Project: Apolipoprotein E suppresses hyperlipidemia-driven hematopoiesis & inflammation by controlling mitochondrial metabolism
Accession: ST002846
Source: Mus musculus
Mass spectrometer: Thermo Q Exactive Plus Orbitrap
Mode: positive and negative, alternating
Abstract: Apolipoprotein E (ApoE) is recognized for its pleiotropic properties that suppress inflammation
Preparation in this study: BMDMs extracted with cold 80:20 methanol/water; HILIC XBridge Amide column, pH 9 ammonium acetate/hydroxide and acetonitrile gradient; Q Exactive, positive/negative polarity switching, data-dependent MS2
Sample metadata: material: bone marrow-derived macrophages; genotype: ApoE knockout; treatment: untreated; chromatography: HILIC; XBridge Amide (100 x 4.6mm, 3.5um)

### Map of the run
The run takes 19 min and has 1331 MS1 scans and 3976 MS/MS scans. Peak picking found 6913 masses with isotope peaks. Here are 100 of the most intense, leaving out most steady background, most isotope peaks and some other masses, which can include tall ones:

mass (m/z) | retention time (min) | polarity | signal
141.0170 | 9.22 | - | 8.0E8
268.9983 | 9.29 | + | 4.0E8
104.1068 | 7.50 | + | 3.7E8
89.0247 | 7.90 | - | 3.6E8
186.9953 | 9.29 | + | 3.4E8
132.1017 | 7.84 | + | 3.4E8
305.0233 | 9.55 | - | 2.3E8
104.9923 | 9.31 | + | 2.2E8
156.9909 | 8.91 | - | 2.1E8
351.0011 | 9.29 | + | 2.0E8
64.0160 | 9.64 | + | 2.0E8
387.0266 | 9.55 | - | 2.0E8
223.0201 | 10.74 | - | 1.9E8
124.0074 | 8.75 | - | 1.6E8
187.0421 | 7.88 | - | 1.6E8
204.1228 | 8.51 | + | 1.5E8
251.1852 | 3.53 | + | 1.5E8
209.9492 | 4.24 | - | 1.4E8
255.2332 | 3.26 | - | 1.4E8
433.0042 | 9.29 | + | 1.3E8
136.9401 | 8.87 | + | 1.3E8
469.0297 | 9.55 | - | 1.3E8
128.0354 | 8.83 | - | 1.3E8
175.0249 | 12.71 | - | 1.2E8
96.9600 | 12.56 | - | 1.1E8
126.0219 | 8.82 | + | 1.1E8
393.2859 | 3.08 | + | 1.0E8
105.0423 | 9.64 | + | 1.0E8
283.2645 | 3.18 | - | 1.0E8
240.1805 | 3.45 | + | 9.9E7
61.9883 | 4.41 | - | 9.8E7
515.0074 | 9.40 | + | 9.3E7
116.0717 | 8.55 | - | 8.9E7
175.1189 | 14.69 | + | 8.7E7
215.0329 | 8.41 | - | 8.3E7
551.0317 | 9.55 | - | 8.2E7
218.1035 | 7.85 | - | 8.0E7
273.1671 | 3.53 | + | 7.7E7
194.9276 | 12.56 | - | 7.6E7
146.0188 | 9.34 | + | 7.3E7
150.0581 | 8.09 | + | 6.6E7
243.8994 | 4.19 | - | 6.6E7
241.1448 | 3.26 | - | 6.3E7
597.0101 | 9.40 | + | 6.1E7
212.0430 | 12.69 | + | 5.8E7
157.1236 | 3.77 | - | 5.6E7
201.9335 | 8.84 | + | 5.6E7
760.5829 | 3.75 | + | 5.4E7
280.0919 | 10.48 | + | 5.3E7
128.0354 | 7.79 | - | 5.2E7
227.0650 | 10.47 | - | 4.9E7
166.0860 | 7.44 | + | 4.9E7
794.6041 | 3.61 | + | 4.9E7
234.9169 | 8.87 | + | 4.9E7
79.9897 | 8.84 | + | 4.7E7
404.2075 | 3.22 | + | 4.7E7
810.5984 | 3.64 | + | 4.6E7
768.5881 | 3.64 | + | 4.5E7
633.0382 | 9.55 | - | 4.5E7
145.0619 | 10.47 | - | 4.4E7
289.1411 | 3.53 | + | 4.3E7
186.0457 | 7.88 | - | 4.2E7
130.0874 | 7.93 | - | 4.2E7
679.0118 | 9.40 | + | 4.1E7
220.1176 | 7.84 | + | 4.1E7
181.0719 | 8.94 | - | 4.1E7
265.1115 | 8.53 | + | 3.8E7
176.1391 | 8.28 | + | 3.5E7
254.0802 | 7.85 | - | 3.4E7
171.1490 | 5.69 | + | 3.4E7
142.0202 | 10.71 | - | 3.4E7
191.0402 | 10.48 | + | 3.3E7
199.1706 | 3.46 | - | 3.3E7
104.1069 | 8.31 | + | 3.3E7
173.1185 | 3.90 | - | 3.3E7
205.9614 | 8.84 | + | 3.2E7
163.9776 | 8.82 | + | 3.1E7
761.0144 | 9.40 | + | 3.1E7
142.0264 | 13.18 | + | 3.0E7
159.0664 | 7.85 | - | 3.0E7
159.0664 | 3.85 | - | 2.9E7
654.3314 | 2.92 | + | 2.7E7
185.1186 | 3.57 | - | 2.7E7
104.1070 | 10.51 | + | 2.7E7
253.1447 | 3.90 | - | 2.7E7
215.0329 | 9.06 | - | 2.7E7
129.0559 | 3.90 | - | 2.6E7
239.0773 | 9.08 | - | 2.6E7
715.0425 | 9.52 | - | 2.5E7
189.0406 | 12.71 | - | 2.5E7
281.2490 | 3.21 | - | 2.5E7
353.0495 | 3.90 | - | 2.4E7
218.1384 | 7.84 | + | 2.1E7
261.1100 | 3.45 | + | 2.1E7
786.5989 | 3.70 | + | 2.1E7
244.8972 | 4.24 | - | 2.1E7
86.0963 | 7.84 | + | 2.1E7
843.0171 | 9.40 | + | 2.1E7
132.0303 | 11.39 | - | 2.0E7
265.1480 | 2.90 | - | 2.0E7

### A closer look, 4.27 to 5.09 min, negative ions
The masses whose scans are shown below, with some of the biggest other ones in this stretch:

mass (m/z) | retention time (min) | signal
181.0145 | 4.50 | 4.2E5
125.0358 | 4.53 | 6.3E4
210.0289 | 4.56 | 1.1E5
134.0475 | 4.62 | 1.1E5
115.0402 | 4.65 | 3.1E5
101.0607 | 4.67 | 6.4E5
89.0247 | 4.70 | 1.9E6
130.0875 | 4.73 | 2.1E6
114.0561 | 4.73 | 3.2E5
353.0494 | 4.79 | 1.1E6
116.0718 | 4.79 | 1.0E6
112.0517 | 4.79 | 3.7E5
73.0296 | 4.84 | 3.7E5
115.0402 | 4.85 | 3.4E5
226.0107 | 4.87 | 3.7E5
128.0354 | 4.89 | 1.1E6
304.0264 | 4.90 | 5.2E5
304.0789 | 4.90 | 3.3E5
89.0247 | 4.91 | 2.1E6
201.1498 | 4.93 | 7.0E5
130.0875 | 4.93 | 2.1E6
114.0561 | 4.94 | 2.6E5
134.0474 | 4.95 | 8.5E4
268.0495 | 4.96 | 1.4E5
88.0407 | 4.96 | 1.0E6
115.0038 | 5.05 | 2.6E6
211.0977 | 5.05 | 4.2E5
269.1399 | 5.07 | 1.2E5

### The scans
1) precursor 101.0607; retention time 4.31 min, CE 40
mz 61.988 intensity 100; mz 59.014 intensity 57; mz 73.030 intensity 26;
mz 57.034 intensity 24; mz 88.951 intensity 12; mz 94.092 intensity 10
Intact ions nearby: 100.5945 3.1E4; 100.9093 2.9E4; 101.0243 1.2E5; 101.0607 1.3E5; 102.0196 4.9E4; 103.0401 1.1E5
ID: Composition C5H9O2-; not identified further. Much of the strong signal is not assigned to this ion. The spectrum may be mixed.

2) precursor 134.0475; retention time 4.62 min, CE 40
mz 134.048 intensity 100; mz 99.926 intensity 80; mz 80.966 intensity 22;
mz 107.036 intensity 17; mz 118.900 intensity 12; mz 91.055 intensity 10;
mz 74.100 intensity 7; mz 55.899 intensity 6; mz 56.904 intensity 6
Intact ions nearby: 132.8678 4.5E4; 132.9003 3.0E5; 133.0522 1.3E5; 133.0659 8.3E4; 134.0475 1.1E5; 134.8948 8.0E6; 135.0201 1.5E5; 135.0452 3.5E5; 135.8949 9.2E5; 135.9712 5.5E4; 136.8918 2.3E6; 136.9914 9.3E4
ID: Best ion formula, uncertain: C5H4N5-. Much of the strong signal is not assigned to this ion.

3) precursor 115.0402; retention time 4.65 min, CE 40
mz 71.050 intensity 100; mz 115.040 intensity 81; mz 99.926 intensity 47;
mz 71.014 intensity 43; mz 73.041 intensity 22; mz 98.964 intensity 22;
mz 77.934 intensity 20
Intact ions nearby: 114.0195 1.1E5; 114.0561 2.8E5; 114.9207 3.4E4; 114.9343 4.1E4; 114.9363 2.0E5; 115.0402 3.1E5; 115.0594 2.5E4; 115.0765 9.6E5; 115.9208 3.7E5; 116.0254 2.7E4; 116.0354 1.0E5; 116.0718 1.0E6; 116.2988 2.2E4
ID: Ion C5H7O3-, likely [M-H]- of C5H8O3; structure open.
Ranked candidates for C5H8O3 [M-H]-:
  Levulinic acid, CC(=O)CCC(=O)O (0.14)
  3-ethenoxypropanoic acid, C=COCCC(=O)O (0.04)
  other (0.82)
Assigned peaks:
  71.014 C3H3O2-
  71.050 C4H7O-
  115.040 C5H7O3- (precursor)

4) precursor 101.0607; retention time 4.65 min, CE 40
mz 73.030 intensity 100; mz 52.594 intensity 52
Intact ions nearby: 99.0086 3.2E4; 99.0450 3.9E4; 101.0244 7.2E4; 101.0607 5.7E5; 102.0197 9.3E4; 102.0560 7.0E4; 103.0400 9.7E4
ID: Ion C5H9O2-, likely [M-H]- of C5H10O2; structure open. This scan alone may not settle the call.
Ranked candidates for C5H10O2 [M-H]-:
  Ethyl propionate, CCOC(=O)CC (0.19)
  pent-1-ene-3,3-diol, C=CC(O)(O)CC (0.10)
  2-methylbutanoate, CCC(C)C(=O)O (0.05)
  Methyl butyrate, CCCC(=O)OC (0.04)
  other (0.62)
Assigned peaks:
  73.030 C3H5O2-

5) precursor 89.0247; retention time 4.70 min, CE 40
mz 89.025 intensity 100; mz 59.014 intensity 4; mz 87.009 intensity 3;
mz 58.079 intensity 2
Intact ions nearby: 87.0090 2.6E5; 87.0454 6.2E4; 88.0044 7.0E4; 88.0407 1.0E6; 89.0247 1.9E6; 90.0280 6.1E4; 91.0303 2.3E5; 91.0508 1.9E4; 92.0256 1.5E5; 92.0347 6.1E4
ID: Best ion formula, uncertain: C3H5O3-.

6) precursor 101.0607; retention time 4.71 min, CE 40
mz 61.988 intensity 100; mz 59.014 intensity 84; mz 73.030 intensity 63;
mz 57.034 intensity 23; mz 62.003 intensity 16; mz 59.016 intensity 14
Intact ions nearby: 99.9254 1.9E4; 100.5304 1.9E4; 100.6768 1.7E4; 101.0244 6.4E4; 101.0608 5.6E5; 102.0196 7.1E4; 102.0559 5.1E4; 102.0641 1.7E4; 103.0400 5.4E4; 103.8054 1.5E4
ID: Composition C5H9O2-; not identified further.
Assigned peaks:
  57.034 C3H5O-
  59.014 C2H3O2-
  73.030 C3H5O2-

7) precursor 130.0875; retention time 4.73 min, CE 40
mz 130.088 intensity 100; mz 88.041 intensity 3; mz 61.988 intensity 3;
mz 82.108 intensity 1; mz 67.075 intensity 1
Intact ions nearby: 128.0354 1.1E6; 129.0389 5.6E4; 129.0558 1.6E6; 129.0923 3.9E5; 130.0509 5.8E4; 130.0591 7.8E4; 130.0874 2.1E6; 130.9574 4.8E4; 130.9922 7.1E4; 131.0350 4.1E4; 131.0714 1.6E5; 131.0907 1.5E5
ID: Composition C6H12NO2-; not identified further.

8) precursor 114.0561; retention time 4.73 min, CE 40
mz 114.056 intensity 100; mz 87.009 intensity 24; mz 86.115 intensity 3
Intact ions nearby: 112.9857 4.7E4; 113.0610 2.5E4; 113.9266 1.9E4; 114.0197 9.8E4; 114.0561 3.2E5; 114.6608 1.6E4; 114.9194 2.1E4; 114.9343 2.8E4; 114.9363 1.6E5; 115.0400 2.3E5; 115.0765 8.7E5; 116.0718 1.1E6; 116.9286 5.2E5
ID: Composition C5H8NO2-; not identified further. This scan alone may not settle the call.

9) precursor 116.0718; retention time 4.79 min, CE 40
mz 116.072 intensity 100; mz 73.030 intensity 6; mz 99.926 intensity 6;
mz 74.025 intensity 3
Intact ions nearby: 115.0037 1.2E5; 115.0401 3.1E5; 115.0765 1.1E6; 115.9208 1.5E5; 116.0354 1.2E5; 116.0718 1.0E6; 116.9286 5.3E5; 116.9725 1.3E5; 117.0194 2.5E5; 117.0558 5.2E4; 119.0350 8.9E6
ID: Composition C5H10NO2-; not identified further. This scan alone may not settle the call.
Assigned peaks:
  73.030 C3H5O2-
  74.025 C2H4NO2-
  116.072 C5H10NO2- (precursor)

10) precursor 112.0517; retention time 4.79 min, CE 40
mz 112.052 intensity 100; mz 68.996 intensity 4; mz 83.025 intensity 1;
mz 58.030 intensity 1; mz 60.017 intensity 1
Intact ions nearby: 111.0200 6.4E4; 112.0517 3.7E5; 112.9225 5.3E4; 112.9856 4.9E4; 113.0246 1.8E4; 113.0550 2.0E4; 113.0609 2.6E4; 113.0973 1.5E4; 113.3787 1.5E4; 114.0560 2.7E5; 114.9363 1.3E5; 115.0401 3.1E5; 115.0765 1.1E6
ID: Ion C4H6N3O-, likely [M-H]- of C4H7N3O; structure open.

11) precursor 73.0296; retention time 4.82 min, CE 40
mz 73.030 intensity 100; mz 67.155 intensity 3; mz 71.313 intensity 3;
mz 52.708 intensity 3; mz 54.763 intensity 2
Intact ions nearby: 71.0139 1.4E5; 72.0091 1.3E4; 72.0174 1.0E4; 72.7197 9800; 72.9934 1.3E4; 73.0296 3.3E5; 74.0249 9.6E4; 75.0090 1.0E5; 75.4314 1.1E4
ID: Composition C3H5O2-; not identified further. This scan alone may not settle the call.

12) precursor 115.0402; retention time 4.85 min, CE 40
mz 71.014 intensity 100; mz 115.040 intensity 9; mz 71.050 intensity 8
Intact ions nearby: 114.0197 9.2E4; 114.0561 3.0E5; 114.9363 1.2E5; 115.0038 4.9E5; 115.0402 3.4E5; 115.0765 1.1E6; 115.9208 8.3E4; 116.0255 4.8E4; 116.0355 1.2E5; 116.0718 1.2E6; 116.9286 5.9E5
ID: Tentatively 2-Oxopentanoic acid, CCCC(=O)C(=O)O or a related isomer (C5H8O3, [M-H]-). The spectrum may be mixed.
Ranked candidates for C5H8O3 [M-H]-:
  2-Oxopentanoic acid, CCCC(=O)C(=O)O (0.41)
  4-methyloxetane-2-carboxylic acid, CC1CC(C(=O)O)O1 (0.06)
  O=C1CC(O)CC1O (in silico) (0.03)
  other (0.50)
Assigned peaks:
  71.014 C3H3O2-
  71.050 C4H7O-
  115.040 C5H7O3- (precursor)

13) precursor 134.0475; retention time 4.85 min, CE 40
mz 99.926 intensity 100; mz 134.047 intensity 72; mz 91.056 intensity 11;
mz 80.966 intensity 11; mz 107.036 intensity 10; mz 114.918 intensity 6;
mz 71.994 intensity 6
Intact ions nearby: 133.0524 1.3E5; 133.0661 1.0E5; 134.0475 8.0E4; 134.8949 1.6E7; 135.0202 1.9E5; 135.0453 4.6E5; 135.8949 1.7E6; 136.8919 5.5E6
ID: Best ion formula, uncertain: C5H4N5-. Much of the strong signal is not assigned to this ion.

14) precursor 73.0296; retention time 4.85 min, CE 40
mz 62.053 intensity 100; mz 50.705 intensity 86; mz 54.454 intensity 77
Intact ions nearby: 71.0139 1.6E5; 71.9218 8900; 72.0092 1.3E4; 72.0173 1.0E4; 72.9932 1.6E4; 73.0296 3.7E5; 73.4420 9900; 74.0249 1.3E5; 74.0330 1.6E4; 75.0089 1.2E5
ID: Composition C3H5O2-; not identified further. This scan alone may not settle the call. Much of the strong signal is not assigned to this ion.

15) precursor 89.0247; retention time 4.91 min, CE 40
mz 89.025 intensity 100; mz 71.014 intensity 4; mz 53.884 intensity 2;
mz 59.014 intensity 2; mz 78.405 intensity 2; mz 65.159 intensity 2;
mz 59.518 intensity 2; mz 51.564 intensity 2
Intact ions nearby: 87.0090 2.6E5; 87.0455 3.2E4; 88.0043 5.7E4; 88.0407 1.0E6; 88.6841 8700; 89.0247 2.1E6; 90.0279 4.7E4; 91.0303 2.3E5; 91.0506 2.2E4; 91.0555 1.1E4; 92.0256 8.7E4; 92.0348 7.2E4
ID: Tentatively Glyceraldehyde, O=CC(O)CO or a related isomer (C3H6O3, [M-H]-).

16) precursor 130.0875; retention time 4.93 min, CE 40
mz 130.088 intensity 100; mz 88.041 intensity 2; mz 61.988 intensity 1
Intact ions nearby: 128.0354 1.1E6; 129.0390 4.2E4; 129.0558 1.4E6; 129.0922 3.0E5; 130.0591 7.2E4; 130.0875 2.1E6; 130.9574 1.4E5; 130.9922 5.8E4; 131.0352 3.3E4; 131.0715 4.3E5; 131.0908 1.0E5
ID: Composition C6H12NO2-; not identified further. This scan alone may not settle the call.
Assigned peaks:
  88.041 C3H6NO2-
  130.088 C6H12NO2- (precursor)

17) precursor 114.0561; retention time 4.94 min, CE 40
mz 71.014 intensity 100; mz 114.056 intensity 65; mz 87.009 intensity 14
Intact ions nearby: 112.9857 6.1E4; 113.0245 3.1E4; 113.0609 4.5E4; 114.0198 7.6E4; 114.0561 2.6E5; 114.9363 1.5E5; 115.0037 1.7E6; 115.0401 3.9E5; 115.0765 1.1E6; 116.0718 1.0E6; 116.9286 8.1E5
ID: Ion C5H8NO2-, likely [M-H]- of C5H9NO2; structure open.
Assigned peaks:
  71.014 C3H3O2-
  114.056 C5H8NO2- (precursor)

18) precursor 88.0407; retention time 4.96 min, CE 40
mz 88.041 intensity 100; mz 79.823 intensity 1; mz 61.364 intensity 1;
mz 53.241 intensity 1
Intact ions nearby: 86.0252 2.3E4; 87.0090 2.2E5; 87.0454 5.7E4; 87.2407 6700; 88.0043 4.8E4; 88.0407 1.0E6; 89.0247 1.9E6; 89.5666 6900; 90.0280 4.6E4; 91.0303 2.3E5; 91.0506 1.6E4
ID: Best ion formula, uncertain: C3H6NO2-. Possibly formed in the source.

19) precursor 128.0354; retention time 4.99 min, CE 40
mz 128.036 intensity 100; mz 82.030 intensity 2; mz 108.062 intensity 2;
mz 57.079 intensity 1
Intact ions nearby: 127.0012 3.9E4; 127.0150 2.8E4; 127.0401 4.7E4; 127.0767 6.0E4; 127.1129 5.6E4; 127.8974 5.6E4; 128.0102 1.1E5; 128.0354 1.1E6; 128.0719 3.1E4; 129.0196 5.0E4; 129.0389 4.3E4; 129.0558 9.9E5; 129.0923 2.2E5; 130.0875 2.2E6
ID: Composition C5H6NO3-; not identified further.

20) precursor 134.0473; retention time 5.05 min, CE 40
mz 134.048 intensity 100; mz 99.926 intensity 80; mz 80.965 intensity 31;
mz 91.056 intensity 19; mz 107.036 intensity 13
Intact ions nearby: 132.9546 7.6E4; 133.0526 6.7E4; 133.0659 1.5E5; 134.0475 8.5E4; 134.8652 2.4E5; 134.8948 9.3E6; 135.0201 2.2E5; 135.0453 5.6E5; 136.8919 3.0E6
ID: Best ion formula, uncertain: C5H4N5-. Much of the strong signal is not assigned to this ion.

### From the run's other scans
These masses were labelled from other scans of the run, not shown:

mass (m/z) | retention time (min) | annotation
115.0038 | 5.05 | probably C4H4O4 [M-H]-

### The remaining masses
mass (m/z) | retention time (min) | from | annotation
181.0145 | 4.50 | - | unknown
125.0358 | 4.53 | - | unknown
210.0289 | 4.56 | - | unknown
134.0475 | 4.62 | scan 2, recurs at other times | tentatively C5H4N5- (the spectrum may be mixed) (perhaps background, or a peak's tail)
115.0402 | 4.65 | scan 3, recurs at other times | probably C5H8O3 [M-H]- (perhaps background, or a peak's tail)
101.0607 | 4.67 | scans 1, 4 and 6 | probably C5H10O2 [M-H]-
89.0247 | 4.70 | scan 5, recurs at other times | tentatively C3H5O3- (perhaps background, or a peak's tail)
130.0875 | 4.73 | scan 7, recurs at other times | probably C6H12NO2- (perhaps background, or a peak's tail)
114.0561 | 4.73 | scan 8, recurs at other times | probably C5H8NO2- (perhaps background, or a peak's tail)
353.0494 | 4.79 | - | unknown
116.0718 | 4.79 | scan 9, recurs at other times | probably C5H10NO2- (perhaps background, or a peak's tail)
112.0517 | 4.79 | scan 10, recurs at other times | probably C4H7N3O [M-H]- (perhaps background, or a peak's tail)
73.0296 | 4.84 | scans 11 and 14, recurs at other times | probably C3H5O2- (perhaps background, or a peak's tail)
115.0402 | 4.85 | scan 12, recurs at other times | tentatively 2-Oxopentanoic acid or an isomer, C5H8O3 [M-H]- (the spectrum may be mixed) (perhaps background, or a peak's tail)
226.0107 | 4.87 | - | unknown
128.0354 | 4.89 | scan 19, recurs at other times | probably C5H6NO3- (perhaps background, or a peak's tail)
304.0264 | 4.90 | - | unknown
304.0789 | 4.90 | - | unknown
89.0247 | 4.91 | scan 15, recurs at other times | tentatively Glyceraldehyde or an isomer, C3H6O3 [M-H]- (perhaps background, or a peak's tail)
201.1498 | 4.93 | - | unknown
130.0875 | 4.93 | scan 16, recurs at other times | probably C6H12NO2- (perhaps background, or a peak's tail)
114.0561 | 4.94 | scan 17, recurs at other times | probably C5H9NO2 [M-H]- (perhaps background, or a peak's tail)
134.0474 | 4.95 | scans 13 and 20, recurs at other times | tentatively C5H4N5- (the spectrum may be mixed) (perhaps background, or a peak's tail)
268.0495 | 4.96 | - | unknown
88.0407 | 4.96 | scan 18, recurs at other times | tentatively C3H6NO2- (perhaps background, or a peak's tail)
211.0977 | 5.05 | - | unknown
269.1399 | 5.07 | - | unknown